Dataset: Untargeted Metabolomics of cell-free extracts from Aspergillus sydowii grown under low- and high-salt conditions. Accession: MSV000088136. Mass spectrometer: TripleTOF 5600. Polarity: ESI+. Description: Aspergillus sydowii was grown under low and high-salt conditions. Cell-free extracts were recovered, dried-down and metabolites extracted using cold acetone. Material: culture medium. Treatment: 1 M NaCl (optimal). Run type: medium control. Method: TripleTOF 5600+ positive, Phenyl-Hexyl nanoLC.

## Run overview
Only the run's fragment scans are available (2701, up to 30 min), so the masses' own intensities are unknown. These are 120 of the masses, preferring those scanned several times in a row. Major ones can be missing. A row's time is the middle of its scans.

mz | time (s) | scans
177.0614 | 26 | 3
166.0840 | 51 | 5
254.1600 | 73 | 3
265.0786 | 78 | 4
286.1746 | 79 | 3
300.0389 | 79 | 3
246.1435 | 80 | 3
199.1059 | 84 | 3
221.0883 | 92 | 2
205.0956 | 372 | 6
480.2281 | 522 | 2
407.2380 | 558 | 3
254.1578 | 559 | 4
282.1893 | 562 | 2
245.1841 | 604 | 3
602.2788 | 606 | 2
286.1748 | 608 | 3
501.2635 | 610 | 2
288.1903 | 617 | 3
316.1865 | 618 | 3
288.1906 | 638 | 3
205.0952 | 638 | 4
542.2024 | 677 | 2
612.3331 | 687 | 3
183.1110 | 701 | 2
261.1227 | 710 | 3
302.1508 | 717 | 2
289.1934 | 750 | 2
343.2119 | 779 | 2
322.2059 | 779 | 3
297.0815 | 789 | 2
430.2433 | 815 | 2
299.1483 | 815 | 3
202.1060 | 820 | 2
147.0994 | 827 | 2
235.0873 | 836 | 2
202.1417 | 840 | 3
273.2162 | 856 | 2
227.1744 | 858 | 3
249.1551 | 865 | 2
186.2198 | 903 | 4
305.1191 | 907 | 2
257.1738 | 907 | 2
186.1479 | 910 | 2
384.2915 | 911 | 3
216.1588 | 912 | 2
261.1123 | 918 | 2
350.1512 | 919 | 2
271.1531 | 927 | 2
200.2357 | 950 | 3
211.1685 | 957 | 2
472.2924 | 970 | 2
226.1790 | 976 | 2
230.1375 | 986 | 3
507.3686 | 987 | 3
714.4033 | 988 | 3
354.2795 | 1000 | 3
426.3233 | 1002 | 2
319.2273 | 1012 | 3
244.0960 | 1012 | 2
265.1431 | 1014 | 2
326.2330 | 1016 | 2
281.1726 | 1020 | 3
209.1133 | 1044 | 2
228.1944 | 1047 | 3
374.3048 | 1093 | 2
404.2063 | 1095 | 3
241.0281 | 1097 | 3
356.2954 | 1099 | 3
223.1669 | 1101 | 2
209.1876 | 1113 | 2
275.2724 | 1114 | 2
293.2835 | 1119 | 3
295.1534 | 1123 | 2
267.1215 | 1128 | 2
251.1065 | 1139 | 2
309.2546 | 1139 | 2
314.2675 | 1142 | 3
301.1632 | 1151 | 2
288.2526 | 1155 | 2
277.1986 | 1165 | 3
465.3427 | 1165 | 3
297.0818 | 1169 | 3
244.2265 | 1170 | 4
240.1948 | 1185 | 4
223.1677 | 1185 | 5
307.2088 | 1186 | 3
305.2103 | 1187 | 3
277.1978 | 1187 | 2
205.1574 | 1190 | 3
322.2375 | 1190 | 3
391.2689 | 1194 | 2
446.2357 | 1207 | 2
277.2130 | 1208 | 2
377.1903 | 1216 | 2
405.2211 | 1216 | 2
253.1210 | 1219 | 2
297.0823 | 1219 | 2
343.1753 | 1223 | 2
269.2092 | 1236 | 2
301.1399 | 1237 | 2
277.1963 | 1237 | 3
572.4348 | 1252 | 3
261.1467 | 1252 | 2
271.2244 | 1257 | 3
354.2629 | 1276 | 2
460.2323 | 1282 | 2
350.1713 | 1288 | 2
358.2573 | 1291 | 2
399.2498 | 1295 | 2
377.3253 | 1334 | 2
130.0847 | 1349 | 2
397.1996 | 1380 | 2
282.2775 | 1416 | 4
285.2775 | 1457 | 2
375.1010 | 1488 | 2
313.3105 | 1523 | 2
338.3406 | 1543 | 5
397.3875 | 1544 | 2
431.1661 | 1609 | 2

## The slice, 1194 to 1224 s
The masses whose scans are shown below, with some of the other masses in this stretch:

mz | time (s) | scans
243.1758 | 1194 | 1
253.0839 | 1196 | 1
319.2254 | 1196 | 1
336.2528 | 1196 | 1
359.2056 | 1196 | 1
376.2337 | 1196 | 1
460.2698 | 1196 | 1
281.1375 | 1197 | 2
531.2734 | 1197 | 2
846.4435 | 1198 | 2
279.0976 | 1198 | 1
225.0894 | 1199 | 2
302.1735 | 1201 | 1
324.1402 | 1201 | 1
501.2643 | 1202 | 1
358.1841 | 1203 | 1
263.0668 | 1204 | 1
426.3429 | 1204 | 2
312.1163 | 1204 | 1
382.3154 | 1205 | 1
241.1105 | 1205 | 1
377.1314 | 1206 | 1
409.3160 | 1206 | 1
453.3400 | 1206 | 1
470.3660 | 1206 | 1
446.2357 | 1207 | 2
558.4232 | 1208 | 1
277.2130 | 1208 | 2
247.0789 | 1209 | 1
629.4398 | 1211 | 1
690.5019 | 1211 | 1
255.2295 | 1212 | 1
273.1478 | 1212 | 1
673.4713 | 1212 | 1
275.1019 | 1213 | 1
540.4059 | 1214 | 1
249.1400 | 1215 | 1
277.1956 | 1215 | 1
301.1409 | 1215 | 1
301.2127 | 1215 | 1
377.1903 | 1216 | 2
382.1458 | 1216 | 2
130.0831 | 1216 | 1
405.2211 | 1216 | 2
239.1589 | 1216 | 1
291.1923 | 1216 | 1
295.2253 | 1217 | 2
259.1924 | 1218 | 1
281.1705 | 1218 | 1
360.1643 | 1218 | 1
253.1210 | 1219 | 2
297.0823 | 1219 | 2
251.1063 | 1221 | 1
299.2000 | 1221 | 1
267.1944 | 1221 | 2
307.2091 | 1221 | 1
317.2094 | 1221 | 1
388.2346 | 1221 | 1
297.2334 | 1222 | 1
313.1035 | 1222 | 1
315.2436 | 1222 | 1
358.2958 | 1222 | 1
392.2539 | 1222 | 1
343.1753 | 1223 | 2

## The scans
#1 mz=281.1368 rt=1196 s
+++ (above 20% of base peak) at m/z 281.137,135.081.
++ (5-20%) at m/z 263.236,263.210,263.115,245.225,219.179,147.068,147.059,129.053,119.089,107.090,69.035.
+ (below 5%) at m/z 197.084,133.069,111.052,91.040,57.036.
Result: Composition C15H21O5+; not identified further. This scan alone may not settle the call.
Possible structures for C15H22O6 [M+H-H2O]+ (probability):
  Cc1ccc(C2OC(CO)C(O)C(C(O)CO)O2)cc1C 9%
  Cc1ccc(C2OCC(O)C(C(O)C(O)CO)O2)cc1C 5%
  other 86%
Peaks:
  281.137 C15H21O5+ precursor
  135.081 C9H11O+
  129.053 C6H9O3+
  69.035 C4H5O+

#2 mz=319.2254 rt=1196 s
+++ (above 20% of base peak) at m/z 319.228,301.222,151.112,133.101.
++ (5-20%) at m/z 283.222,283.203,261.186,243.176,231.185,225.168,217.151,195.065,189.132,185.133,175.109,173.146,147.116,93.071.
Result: Ion formula probably C20H31O3+.
Peaks:
  319.228 C20H31O3+ precursor
  261.186 C17H25O2+ loss of C3H6O
  243.176 C17H23O+ loss of C3H8O2
  185.133 C14H17+
  151.112 C10H15O+
  147.116 C11H15+
  133.101 C10H13+
  93.071 C7H9+

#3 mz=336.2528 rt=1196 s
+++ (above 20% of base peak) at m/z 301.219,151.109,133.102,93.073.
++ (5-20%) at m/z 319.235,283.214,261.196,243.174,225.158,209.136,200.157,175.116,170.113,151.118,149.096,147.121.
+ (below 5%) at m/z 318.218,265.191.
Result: Ion formula probably C20H34NO3+.
Peaks:
  301.219 C20H29O2+ loss of H2O + NH3
  243.174 C17H23O+
  149.096 C10H13O+
  133.102 C10H13+

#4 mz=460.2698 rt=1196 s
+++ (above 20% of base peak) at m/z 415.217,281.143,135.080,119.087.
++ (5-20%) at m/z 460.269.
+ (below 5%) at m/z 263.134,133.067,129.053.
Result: Ion formula probably C26H38NO6+.
Peaks:
  460.269 C26H38NO6+ precursor
  415.217 C24H31O6+ loss of C2H7N
  135.080 C9H11O+
  133.067 C9H9O+
  119.087 C9H11+

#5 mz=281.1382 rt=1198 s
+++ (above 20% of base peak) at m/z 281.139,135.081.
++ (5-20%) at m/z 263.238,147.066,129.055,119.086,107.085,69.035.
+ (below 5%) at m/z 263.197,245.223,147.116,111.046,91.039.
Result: Composition C15H21O5+; not identified further.
Possible structures for C15H22O6 [M+H-H2O]+ (probability):
  Cc1ccc(C2OC(CO)C(O)C(C(O)CO)O2)cc1C 10%
  Cc1ccc(C2OCC(O)C(C(O)C(O)CO)O2)cc1C 5%
  other 85%
Peaks:
  281.139 C15H21O5+ precursor
  147.066 C6H11O4+
  135.081 C9H11O+
  129.055 C6H9O3+
  119.086 C9H11+
  111.046 C6H7O2+
  107.085 C8H11+
  69.035 C4H5O+

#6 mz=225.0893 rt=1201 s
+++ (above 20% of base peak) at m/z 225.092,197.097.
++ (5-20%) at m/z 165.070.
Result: Composition C15H13O2+; not identified further.
Possible structures for C15H14O3 [M+H-H2O]+ (probability):
  methyl 2-hydroxy-2,2-diphenylacetate, COC(=O)C(O)(c1ccccc1)c1ccccc1 49%
  other 51%
Peaks:
  225.092 C15H13O2+ precursor
  197.097 C14H13O+ loss of CO
  165.070 C13H9+ loss of C2H4O2

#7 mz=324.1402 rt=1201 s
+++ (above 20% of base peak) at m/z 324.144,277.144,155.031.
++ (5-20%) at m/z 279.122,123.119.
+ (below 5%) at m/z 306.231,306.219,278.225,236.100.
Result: Likely formula C14H23NO6 ([M+Na]+, ion C14H23NNaO6+).

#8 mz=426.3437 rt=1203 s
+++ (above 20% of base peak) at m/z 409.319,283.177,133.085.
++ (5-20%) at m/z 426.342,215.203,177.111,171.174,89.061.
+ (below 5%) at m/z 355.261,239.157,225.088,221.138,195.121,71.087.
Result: [M+NH4]+ of C21H44O7; best candidate, uncertain: CCCCCCCCCOCCOCCOCCOCCOCCOCCO. Class: Organooxygen compounds.
Possible structures for C21H44O7 [M+NH4]+ (probability):
  CCCCCCCCCOCCOCCOCCOCCOCCOCCO 50%
  other 50%
Peaks:
  426.342 C21H48NO7+ precursor
  409.319 C21H45O7+ loss of NH3
  283.177 C12H27O7+
  215.203 C13H27O2+
  177.111 C8H17O4+
  171.174 C11H23O+
  133.085 C6H13O3+
  89.061 C4H9O2+

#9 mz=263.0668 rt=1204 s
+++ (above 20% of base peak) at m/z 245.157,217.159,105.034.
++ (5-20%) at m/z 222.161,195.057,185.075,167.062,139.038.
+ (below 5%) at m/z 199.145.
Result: Ion formula probably C15H12NaO3+. Another ion of the same compound would help confirm this.

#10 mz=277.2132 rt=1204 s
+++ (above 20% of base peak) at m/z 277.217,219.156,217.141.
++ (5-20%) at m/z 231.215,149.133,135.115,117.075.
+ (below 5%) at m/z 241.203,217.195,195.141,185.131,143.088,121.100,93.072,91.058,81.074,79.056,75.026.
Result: Ion formula probably C18H29O2+. This scan alone may not settle the call.

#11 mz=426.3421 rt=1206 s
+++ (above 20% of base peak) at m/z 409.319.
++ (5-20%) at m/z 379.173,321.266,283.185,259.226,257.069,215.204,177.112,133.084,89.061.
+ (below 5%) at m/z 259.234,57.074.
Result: Likely formula C21H44O7 ([M+NH4]+, ion C21H48NO7+).
Possible structures for C21H44O7 [M+NH4]+ (probability):
  CCCCCCCCCOCCOCCOCCOCCOCCOCCO 52%
  other 48%
Peaks:
  409.319 C21H45O7+ loss of NH3
  321.266 C17H37O5+
  177.112 C8H17O4+
  89.061 C4H9O2+

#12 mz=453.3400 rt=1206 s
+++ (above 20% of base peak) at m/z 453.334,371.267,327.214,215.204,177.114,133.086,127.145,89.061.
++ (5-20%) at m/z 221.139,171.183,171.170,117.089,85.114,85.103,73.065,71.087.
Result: Ion formula probably C23H49O8+.
Possible structures for C23H48O8 [M+H]+ (probability):
  CCCCCCCCCOCCOCCOCCOCCOCCOCCOCCO 43%
  other 57%
Peaks:
  221.139 C10H21O5+
  215.204 C13H27O2+
  177.114 C8H17O4+
  133.086 C6H13O3+
  89.061 C4H9O2+
  85.103 C6H13+
  73.065 C4H9O+
  71.087 C5H11+

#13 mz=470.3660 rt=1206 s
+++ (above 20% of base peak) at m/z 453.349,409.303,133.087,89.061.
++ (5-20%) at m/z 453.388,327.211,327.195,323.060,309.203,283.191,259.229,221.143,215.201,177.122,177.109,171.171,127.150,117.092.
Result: Composition C23H52NO8+; not identified further.
Peaks:
  453.349 C23H49O8+ loss of NH3
  215.201 C13H27O2+
  133.087 C6H13O3+
  127.150 C9H19+
  117.092 C6H13O2+
  89.061 C4H9O2+

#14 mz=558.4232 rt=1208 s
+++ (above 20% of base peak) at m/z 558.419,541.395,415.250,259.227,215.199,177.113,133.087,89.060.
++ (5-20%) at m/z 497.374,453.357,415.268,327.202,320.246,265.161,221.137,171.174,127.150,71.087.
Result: [M+NH4]+ of C27H56O10; best candidate, uncertain: CCCCCCCCCOCCOCCOCCOCCOCCOCCOCCOCCOCCO.
Possible structures for C27H56O10 [M+NH4]+ (probability):
  CCCCCCCCCOCCOCCOCCOCCOCCOCCOCCOCCOCCO 51%
  other 49%
Peaks:
  558.419 C27H60NO10+ precursor
  541.395 C27H57O10+ loss of NH3
  497.374 C25H53O9+ loss of C2H7NO
  327.202 C14H31O8+
  265.161 C19H21O+
  259.227 C15H31O3+
  215.199 C13H27O2+
  177.113 C8H17O4+
  171.174 C11H23O+
  133.087 C6H13O3+
  127.150 C9H19+
  89.060 C4H9O2+
  71.087 C5H11+

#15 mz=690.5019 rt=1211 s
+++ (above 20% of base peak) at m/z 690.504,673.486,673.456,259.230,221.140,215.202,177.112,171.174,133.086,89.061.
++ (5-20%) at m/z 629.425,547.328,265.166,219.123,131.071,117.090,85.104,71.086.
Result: Likely formula C33H68O13 ([M+NH4]+, ion C33H72NO13+).
Possible structures for C33H68O13 [M+NH4]+ (probability):
  CCCCCCCCCOCCOCCOCCOCCOCCOCCOCCOCCOCCOCCOCCOCCO 52%
  other 48%
Peaks:
  690.504 C33H72NO13+ precursor
  265.166 C12H25O6+
  259.230 C15H31O3+
  221.140 C10H21O5+
  219.123 C10H19O5+
  215.202 C13H27O2+
  177.112 C8H17O4+
  171.174 C11H23O+
  133.086 C6H13O3+
  131.071 C6H11O3+
  117.090 C6H13O2+
  89.061 C4H9O2+
  71.086 C5H11+

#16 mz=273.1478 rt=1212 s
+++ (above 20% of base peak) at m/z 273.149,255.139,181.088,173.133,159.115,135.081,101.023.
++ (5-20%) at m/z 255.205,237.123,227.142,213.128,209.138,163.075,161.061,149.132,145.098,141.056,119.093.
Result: Composition C17H21O3+; not identified further.
Peaks:
  273.149 C17H21O3+ precursor
  255.139 C17H19O2+ loss of H2O
  227.142 C16H19O+ loss of CH2O2
  213.128 C15H17O+ loss of C2H4O2
  181.088 C10H13O3+ loss of C7H8
  173.133 C13H17+
  163.075 C10H11O2+
  161.061 C10H9O2+
  149.132 C11H17+
  141.056 C7H9O3+
  135.081 C9H11O+
  101.023 C4H5O3+

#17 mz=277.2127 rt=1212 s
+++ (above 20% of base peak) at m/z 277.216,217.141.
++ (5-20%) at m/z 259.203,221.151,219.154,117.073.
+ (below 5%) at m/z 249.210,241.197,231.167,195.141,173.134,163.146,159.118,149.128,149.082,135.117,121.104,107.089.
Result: Ion formula probably C18H29O2+. This scan alone may not settle the call.

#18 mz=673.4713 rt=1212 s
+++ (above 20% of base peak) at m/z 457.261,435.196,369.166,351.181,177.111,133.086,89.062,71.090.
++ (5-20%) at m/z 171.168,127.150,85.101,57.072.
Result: Appears at about the same time as scan 15, and together they fit one molecule, C33H68O13, as [M+NH4]+ there and [M+H]+ here. [M+H]+ of C33H68O13; best candidate, uncertain: CCCCCCCCCOCCOCCOCCOCCOCCOCCOCCOCCOCCOCCOCCOCCO.
Possible structures for C33H68O13 [M+H]+ (probability):
  CCCCCCCCCOCCOCCOCCOCCOCCOCCOCCOCCOCCOCCOCCOCCO 56%
  other 44%
Peaks:
  351.181 C19H27O6+
  177.111 C8H17O4+
  133.086 C6H13O3+
  127.150 C9H19+
  89.062 C4H9O2+
  85.101 C6H13+

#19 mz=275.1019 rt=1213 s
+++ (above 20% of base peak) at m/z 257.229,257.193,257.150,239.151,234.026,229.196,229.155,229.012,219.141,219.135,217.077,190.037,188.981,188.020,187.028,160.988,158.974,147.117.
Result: Ion formula probably C17H16NaO2+. Another ion of the same compound would help confirm this.

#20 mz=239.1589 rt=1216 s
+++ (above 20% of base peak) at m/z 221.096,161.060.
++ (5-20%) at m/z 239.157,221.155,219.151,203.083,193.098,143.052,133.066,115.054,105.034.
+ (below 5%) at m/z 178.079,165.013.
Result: Composition C12H24NaO3+; not identified further. Another ion of the same compound would help confirm this.

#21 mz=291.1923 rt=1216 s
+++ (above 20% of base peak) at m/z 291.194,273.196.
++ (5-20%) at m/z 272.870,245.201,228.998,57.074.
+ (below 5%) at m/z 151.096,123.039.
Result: Ion formula probably C16H28NaO3+. Another ion of the same compound would help confirm this.

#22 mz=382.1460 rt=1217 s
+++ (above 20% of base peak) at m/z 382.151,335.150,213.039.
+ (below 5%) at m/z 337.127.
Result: Ion formula probably C16H25NNaO8+.
Peaks:
  382.151 C16H25NNaO8+ precursor
  337.127 C15H22NaO7+ loss of CH3NO

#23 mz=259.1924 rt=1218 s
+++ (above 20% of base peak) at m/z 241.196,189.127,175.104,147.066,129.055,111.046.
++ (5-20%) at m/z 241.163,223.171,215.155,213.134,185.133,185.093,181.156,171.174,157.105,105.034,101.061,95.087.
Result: [M+H]+ of C14H26O4; a weak lead is dibutyladipate, CCCCOC(=O)CCCCC(=O)OCCCC or something close to it.
Possible structures for C14H26O4 [M+H]+ (probability):
  dibutyladipate, CCCCOC(=O)CCCCC(=O)OCCCC 26%
  6-octoxy-6-oxohexanoic acid, CCCCCCCCOC(=O)CCCCC(=O)O 8%
  other 66%
Peaks:
  223.171 C14H23O2+ loss of 2 H2O
  189.127 C13H17O+
  171.174 C11H23O+ loss of C3H4O3
  147.066 C6H11O4+
  129.055 C6H9O3+
  111.046 C6H7O2+
  105.034 C7H5O+
  101.061 C5H9O2+
  95.087 C7H11+

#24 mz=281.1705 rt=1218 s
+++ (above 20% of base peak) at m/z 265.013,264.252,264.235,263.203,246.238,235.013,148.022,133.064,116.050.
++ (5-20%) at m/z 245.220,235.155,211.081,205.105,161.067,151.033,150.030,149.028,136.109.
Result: Ion formula probably C14H26NaO4+. Another ion of the same compound would help confirm this.

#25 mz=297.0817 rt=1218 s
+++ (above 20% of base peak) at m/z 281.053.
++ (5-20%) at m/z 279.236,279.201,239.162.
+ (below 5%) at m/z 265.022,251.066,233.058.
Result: Reads as siloxane background ion.

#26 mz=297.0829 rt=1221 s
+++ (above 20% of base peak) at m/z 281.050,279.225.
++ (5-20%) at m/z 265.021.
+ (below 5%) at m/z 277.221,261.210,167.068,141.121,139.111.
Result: Reads as siloxane background ion.

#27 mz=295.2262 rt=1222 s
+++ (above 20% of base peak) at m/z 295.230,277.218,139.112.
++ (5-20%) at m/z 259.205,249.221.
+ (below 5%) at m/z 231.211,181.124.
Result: Likely formula C18H30O3 ([M+H]+, ion C18H31O3+).
Peaks:
  295.230 C18H31O3+ precursor
  277.218 C18H29O2+ loss of H2O
  259.205 C18H27O+ loss of 2 H2O
  249.221 C17H29O+ loss of CH2O2
  139.112 C9H15O+

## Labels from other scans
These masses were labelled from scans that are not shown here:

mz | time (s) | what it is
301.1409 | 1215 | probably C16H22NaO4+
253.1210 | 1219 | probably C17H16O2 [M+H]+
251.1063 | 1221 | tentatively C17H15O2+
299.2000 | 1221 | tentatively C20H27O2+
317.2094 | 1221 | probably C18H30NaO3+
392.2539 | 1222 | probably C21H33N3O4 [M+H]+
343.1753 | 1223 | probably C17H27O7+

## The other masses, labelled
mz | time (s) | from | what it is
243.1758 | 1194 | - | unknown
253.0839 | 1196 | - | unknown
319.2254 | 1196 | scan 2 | tentatively C20H31O3+
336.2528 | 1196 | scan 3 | tentatively C20H34NO3+
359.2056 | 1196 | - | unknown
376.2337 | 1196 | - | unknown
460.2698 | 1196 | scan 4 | tentatively C26H38NO6+
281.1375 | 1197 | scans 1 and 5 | probably C15H21O5+
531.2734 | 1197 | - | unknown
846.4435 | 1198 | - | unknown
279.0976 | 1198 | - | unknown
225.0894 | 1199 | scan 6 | C15H13O2+
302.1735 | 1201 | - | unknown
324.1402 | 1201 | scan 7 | probably C14H23NO6 [M+Na]+
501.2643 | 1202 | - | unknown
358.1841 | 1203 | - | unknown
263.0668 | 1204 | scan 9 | tentatively C15H12NaO3+
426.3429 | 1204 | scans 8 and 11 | tentatively CCCCCCCCCOCCOCCOCCOCCOCCOCCO, C21H44O7 [M+NH4]+, usually a lab contaminant
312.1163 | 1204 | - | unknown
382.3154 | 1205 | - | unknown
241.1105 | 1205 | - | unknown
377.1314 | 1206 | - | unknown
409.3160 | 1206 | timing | probably [M+H]+ of the molecule that gives 426.3429 (tentatively CCCCCCCCCOCCOCCOCCOCCOCCOCCO), usually a lab contaminant
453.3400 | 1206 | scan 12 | tentatively C23H49O8+
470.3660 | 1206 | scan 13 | C23H52NO8+
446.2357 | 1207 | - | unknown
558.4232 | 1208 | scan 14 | tentatively CCCCCCCCCOCCOCCOCCOCCOCCOCCOCCOCCOCCO, C27H56O10 [M+NH4]+, usually a lab contaminant
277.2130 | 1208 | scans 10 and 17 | tentatively C18H29O2+
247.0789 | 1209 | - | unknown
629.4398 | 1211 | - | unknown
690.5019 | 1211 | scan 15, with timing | probably [M+NH4]+ of the molecule that gives 673.4713 (C33H68O13), usually a lab contaminant
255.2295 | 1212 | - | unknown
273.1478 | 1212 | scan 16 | C17H21O3+
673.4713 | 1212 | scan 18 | tentatively CCCCCCCCCOCCOCCOCCOCCOCCOCCOCCOCCOCCOCCOCCOCCO, C33H68O13 [M+H]+, usually a lab contaminant
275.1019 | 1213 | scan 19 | tentatively C17H16NaO2+
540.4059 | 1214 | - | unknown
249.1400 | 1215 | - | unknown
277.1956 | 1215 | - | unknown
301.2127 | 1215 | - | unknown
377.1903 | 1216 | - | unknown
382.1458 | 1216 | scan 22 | tentatively C16H25NNaO8+
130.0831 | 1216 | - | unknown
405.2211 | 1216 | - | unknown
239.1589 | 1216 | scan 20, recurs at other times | probably C12H24NaO3+ (perhaps background, or a peak's tail)
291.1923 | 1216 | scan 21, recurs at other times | tentatively C16H28NaO3+ (perhaps background, or a peak's tail)
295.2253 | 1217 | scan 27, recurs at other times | probably C18H30O3 [M+H]+ (perhaps background, or a peak's tail)
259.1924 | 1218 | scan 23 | tentatively dibutyladipate or an isomer, C14H26O4 [M+H]+, usually a lab contaminant
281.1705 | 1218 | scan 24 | tentatively C14H26NaO4+
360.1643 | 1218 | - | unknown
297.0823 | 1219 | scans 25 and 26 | probably a siloxane background ion
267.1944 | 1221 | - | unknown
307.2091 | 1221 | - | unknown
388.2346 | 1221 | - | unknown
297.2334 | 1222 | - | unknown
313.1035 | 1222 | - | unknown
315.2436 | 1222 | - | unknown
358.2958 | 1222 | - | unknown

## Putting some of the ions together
- At 1204 s, 2 masses probably come from one molecule, tentatively CCCCCCCCCOCCOCCOCCOCCOCCOCCO (C21H44O7), usually a lab contaminant: 426.3429 [M+NH4]+ and 409.3160 [M+H]+.
- At 1212 s, 2 masses probably come from one molecule, tentatively CCCCCCCCCOCCOCCOCCOCCOCCOCCOCCOCCOCCOCCOCCOCCO (C33H68O13), usually a lab contaminant: 673.4713 [M+H]+ and 690.5019 [M+NH4]+.